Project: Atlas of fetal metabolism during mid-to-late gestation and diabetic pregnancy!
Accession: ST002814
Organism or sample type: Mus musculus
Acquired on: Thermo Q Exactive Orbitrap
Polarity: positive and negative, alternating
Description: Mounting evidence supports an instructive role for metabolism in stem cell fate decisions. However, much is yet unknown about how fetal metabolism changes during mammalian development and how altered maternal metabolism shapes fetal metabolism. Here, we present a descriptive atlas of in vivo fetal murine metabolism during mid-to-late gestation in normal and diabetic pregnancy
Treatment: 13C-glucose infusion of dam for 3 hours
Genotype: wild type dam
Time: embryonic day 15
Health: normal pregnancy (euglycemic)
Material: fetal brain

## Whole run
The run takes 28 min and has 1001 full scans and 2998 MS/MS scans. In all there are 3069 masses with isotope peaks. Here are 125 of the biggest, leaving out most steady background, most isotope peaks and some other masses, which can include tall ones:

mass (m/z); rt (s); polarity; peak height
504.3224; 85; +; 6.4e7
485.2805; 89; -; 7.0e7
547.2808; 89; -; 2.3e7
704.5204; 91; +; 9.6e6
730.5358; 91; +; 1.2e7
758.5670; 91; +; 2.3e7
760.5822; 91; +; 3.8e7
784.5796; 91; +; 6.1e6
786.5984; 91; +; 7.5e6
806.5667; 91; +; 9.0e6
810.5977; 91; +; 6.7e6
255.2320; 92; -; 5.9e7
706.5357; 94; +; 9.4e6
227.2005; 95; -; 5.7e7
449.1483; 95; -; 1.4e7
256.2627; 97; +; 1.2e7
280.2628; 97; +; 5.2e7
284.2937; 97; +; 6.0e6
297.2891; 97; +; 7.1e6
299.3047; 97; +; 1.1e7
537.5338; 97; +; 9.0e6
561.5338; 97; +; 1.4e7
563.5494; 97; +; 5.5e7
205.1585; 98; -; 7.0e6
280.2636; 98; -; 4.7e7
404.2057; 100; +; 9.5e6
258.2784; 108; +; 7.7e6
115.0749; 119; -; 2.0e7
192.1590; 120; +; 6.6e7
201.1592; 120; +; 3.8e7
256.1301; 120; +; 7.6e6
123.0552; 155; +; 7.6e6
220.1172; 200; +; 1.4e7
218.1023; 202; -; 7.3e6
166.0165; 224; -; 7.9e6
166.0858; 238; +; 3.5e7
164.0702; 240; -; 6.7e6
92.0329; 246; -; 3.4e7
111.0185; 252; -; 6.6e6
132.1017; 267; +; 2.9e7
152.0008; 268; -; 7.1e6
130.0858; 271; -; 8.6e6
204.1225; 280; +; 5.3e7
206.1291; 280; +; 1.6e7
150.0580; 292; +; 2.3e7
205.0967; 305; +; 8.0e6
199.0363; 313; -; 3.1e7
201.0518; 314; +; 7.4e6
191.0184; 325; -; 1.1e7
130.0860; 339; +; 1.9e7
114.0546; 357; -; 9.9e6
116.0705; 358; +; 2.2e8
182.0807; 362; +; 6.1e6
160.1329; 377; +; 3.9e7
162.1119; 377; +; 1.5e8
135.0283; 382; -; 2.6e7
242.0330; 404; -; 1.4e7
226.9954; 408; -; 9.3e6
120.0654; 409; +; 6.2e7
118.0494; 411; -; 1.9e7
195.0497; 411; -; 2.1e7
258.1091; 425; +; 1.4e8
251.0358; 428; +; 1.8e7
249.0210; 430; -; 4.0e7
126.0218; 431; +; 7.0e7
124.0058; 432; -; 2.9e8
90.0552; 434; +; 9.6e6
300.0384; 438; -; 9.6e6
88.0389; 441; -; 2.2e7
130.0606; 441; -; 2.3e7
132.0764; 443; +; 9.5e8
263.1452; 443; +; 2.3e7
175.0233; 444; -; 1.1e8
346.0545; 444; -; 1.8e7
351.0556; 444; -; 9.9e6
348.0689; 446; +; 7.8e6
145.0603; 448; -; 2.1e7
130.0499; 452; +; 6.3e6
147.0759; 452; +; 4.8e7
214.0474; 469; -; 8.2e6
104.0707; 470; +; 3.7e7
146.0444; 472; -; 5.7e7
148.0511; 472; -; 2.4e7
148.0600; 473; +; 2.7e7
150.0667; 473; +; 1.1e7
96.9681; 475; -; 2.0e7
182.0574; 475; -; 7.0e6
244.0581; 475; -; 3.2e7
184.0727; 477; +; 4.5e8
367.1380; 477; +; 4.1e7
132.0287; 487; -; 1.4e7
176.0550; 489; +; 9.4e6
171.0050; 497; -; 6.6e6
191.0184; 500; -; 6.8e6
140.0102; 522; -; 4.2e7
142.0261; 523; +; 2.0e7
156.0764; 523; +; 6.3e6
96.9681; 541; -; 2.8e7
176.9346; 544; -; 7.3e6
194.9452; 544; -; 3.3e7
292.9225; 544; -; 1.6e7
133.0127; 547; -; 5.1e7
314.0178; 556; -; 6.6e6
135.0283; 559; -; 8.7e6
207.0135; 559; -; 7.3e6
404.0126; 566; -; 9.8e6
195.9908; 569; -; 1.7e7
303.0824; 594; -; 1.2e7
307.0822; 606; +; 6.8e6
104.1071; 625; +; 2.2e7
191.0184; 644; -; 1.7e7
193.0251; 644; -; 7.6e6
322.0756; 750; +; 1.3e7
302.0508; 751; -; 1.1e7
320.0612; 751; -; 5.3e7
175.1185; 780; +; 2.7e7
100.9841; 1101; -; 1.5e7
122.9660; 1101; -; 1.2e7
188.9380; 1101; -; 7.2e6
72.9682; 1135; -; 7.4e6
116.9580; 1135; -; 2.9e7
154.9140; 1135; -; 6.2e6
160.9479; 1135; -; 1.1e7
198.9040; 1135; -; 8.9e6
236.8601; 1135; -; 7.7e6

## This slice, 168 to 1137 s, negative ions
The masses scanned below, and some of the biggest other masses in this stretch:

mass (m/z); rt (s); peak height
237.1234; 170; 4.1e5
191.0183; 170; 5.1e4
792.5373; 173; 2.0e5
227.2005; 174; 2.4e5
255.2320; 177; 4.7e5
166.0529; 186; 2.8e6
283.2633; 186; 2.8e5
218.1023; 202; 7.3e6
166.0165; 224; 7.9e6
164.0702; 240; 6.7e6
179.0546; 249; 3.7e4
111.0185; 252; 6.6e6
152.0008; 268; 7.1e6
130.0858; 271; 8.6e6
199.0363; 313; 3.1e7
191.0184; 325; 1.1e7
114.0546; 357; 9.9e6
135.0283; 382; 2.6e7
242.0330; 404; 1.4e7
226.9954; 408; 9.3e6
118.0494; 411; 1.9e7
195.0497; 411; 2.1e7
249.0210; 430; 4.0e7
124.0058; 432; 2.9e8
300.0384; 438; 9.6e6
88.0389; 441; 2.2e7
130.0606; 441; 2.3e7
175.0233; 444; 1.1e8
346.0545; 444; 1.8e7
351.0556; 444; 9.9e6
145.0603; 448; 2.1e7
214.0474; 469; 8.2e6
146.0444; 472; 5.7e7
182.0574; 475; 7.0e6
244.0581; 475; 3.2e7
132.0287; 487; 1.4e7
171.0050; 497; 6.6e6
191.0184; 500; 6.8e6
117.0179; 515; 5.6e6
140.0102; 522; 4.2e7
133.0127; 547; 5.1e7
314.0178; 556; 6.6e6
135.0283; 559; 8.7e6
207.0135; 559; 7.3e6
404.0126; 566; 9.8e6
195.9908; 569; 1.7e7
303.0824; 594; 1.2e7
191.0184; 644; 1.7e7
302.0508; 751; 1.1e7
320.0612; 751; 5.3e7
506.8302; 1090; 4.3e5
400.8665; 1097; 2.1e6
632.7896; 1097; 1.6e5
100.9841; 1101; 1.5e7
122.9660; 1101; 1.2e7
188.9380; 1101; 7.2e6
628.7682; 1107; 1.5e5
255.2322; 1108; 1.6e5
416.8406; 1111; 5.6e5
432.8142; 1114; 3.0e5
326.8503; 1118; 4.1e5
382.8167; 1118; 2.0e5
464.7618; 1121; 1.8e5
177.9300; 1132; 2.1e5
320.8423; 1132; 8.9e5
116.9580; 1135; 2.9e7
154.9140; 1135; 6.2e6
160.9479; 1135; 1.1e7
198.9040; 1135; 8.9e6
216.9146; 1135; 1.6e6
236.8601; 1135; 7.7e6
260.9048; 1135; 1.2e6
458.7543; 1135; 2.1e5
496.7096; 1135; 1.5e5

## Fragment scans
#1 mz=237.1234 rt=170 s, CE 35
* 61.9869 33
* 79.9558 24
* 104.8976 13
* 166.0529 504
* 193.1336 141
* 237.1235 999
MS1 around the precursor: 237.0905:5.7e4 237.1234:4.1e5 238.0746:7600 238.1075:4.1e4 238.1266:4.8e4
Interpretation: Tentative composition C12H17N2O3-. This scan alone may not settle the call.

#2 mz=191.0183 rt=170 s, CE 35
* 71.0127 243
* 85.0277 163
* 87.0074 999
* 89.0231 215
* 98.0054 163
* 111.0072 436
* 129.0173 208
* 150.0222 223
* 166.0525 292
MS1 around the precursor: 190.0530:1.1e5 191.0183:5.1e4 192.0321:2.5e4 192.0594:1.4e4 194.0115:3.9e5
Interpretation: The ion is C6H7O7-. This scan alone may not settle the call.

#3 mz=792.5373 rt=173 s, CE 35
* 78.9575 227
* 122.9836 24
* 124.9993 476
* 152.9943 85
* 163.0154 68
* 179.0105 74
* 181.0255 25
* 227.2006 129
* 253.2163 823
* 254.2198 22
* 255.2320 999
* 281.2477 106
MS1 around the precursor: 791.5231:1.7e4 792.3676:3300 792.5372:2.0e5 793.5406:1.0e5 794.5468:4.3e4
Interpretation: [M-H]- of C41H80NO11P; a weak lead is CCCCCCCCCCCCCCCC(=O)OCC(COP(=O)(O)OCCNC(=O)OCCOC)OC(=O)CCCCCCCCCCCCCCC or something close to it.
Peak formulas, by exact mass:
179.0105 = C5H8O5P-
227.2006 = C14H27O2-
253.2163 = C16H29O2-
255.2320 = C16H31O2-
281.2477 = C18H33O2-

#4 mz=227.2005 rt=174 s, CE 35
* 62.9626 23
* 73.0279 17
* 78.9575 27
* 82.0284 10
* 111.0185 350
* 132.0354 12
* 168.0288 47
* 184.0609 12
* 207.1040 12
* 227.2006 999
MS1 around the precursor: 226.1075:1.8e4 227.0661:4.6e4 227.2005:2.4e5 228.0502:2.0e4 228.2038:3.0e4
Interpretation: Tentative composition C14H27O2-.

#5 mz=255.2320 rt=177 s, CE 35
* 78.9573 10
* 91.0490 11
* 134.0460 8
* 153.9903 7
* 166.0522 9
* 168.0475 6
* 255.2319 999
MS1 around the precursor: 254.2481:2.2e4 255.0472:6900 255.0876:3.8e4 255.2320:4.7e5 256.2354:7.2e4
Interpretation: The ion is C16H31O2-.

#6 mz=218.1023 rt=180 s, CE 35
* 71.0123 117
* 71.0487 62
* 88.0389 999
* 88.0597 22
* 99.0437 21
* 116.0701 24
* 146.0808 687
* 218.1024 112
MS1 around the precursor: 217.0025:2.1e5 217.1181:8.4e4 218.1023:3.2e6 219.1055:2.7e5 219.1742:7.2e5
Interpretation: pantothenic acid, CC(C)(CO)C(O)C(=O)NCCC(=O)O; C9H17NO5, [M-H]-. No standard was run.

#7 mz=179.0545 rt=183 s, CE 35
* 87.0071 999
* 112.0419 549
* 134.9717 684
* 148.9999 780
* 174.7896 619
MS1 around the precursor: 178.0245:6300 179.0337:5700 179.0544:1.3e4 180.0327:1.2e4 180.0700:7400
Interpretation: Tentative composition C6H11O6-. This scan alone may not settle the call. Some main peaks are unassigned, so the spectrum may be mixed. The spectrum may be mixed.

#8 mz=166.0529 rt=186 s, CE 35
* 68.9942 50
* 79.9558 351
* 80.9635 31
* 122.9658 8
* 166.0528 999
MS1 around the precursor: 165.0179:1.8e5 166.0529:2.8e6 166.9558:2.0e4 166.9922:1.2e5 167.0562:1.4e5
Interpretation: Reads as inorganic or metal-containing ion. This scan alone may not settle the call.

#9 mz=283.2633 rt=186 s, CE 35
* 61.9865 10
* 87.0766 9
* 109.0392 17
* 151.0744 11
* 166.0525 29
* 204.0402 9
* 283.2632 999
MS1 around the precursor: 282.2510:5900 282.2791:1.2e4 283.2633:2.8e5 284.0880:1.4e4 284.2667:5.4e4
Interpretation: Tentative composition C18H35O2-.

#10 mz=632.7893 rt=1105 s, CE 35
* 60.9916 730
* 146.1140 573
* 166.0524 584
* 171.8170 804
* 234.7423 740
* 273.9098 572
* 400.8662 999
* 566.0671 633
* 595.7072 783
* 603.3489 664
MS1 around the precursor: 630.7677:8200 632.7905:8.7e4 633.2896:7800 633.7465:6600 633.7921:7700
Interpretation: Reads as inorganic or metal-containing ion. This scan alone may not settle the call.

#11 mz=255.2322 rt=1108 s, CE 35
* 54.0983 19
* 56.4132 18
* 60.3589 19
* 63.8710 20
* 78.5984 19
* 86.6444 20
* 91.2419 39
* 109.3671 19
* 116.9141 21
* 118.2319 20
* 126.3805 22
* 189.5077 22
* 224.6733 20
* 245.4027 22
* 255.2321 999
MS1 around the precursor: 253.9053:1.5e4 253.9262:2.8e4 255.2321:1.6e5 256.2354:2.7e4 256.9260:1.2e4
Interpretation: The ion is C16H31O2-. This scan alone may not settle the call.

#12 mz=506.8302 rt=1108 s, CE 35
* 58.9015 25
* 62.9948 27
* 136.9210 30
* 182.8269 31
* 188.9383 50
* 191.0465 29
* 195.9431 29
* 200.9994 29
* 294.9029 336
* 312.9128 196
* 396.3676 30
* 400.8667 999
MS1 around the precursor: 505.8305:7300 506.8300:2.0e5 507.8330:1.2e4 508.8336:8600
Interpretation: Reads as inorganic or metal-containing ion.

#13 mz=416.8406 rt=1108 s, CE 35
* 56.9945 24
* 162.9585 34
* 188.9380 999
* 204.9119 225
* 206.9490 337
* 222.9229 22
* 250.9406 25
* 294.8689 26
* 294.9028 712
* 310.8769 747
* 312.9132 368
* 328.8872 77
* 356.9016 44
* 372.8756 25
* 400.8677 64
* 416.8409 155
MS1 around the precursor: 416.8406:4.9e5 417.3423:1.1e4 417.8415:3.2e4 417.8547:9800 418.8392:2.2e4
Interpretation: Reads as inorganic or metal-containing ion.

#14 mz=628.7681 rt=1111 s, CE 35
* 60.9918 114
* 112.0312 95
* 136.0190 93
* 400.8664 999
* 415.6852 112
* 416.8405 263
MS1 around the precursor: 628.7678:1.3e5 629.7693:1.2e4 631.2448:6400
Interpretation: Reads as inorganic or metal-containing ion. This scan alone may not settle the call.

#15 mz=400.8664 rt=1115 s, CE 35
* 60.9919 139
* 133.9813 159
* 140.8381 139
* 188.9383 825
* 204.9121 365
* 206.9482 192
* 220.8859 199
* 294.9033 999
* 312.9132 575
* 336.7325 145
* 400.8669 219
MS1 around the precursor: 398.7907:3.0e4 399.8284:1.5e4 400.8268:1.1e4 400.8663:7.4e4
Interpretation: Reads as inorganic or metal-containing ion.

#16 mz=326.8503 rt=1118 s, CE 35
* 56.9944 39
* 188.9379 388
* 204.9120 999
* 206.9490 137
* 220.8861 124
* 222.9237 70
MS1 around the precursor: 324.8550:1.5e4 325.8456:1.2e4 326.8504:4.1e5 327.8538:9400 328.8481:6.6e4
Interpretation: Reads as inorganic or metal-containing ion.

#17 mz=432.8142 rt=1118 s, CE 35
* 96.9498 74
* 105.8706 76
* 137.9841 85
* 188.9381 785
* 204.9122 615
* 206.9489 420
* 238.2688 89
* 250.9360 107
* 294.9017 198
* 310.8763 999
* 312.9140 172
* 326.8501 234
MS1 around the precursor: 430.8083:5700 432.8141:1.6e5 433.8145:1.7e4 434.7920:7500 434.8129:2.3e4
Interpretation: Reads as inorganic or metal-containing ion.

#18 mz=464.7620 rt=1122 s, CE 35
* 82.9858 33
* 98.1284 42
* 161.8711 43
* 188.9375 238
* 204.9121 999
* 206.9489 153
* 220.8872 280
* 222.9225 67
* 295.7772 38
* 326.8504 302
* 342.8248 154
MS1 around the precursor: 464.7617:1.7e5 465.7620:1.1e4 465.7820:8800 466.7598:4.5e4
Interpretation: Reads as inorganic or metal-containing ion.

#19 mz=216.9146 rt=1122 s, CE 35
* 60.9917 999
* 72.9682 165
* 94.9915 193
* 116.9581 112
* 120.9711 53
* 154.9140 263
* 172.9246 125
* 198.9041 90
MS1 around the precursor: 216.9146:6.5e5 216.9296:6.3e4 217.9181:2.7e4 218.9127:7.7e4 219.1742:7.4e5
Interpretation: Reads as inorganic or metal-containing ion.

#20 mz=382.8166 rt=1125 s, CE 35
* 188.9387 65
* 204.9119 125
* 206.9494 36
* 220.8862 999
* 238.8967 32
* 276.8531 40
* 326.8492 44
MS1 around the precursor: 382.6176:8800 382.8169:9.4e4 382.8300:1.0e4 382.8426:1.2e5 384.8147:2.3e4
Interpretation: Reads as inorganic or metal-containing ion. The spectrum may be mixed.

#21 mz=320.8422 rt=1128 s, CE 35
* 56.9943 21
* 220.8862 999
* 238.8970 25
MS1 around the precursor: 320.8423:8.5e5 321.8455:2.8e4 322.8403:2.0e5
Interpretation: Reads as inorganic or metal-containing ion.

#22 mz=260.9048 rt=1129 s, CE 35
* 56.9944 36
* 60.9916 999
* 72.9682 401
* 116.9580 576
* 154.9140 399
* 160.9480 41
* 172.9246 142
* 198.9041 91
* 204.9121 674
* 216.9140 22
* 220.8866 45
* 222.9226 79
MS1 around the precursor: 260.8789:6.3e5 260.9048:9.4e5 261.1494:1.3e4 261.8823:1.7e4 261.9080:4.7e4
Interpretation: Reads as inorganic or metal-containing ion.

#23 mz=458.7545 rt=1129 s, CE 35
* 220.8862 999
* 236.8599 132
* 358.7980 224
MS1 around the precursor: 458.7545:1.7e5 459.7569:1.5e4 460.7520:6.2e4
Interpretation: Reads as inorganic or metal-containing ion.

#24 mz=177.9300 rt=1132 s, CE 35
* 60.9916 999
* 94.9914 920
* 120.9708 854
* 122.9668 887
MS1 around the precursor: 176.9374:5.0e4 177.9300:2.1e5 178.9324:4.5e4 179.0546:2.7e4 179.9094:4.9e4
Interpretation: Reads as inorganic or metal-containing ion. This scan alone may not settle the call.

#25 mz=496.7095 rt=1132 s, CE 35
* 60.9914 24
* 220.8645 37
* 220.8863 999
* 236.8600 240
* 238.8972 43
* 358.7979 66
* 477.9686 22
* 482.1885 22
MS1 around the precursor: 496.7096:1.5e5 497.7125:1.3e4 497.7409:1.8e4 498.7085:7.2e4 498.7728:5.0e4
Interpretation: Reads as inorganic or metal-containing ion.

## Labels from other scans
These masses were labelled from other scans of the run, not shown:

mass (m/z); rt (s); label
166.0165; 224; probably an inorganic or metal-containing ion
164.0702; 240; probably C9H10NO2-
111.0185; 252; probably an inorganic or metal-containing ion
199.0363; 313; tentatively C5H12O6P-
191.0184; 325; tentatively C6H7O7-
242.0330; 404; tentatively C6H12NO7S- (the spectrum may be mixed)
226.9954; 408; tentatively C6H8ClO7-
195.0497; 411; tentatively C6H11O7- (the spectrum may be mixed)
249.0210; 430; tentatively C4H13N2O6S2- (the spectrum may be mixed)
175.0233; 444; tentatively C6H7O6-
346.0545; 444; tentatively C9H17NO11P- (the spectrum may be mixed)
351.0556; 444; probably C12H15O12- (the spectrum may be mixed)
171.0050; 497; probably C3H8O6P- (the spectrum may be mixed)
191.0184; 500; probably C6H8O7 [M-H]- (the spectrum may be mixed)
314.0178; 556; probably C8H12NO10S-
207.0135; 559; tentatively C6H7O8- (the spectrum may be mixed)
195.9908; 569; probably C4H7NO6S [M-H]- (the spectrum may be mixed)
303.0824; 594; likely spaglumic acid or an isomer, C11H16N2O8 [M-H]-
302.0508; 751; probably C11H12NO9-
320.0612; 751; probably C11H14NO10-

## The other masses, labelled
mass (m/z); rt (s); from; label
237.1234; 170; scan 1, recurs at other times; tentatively C12H17N2O3- (perhaps background, or a peak's tail)
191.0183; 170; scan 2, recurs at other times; probably C6H7O7- (perhaps background, or a peak's tail)
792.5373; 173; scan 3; tentatively CCCCCCCCCCCCCCCC(=O)OCC(COP(=O)(O)OCCNC(=O)OCCOC)OC(=O)CCCCCCCCCCCCCCC or an isomer, C41H80NO11P [M-H]-
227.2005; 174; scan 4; tentatively C14H27O2-
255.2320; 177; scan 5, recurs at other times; probably C16H31O2- (perhaps background, or a peak's tail)
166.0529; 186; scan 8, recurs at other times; probably an inorganic or metal-containing ion (perhaps background, or a peak's tail)
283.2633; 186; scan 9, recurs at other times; tentatively C18H35O2- (perhaps background, or a peak's tail)
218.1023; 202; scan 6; likely pantothenic acid, C9H17NO5 [M-H]-
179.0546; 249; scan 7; tentatively C6H11O6- (the spectrum may be mixed)
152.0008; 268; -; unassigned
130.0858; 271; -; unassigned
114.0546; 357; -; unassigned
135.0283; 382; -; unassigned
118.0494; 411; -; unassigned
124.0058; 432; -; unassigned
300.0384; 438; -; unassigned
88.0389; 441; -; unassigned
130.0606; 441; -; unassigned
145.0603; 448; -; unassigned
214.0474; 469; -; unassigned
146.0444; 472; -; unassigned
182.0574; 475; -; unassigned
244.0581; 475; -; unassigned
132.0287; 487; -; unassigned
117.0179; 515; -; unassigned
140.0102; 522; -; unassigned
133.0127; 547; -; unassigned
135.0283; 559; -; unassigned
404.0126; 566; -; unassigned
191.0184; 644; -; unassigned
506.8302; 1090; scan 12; probably an inorganic or metal-containing ion
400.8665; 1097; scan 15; probably an inorganic or metal-containing ion
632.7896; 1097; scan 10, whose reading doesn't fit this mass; unassigned
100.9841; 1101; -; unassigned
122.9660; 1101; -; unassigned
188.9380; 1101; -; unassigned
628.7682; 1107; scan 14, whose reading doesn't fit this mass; unassigned
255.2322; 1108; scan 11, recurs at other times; probably C16H31O2- (perhaps background, or a peak's tail)
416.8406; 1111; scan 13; probably an inorganic or metal-containing ion
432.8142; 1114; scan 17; probably an inorganic or metal-containing ion
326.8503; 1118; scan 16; probably an inorganic or metal-containing ion
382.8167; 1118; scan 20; probably an inorganic or metal-containing ion
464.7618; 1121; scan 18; probably an inorganic or metal-containing ion
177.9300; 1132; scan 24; probably an inorganic or metal-containing ion
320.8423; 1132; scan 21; probably an inorganic or metal-containing ion
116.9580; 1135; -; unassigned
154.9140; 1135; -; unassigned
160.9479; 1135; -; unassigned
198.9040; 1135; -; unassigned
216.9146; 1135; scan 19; probably an inorganic or metal-containing ion
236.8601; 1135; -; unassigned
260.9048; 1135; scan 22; probably an inorganic or metal-containing ion
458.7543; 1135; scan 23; probably an inorganic or metal-containing ion
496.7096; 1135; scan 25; probably an inorganic or metal-containing ion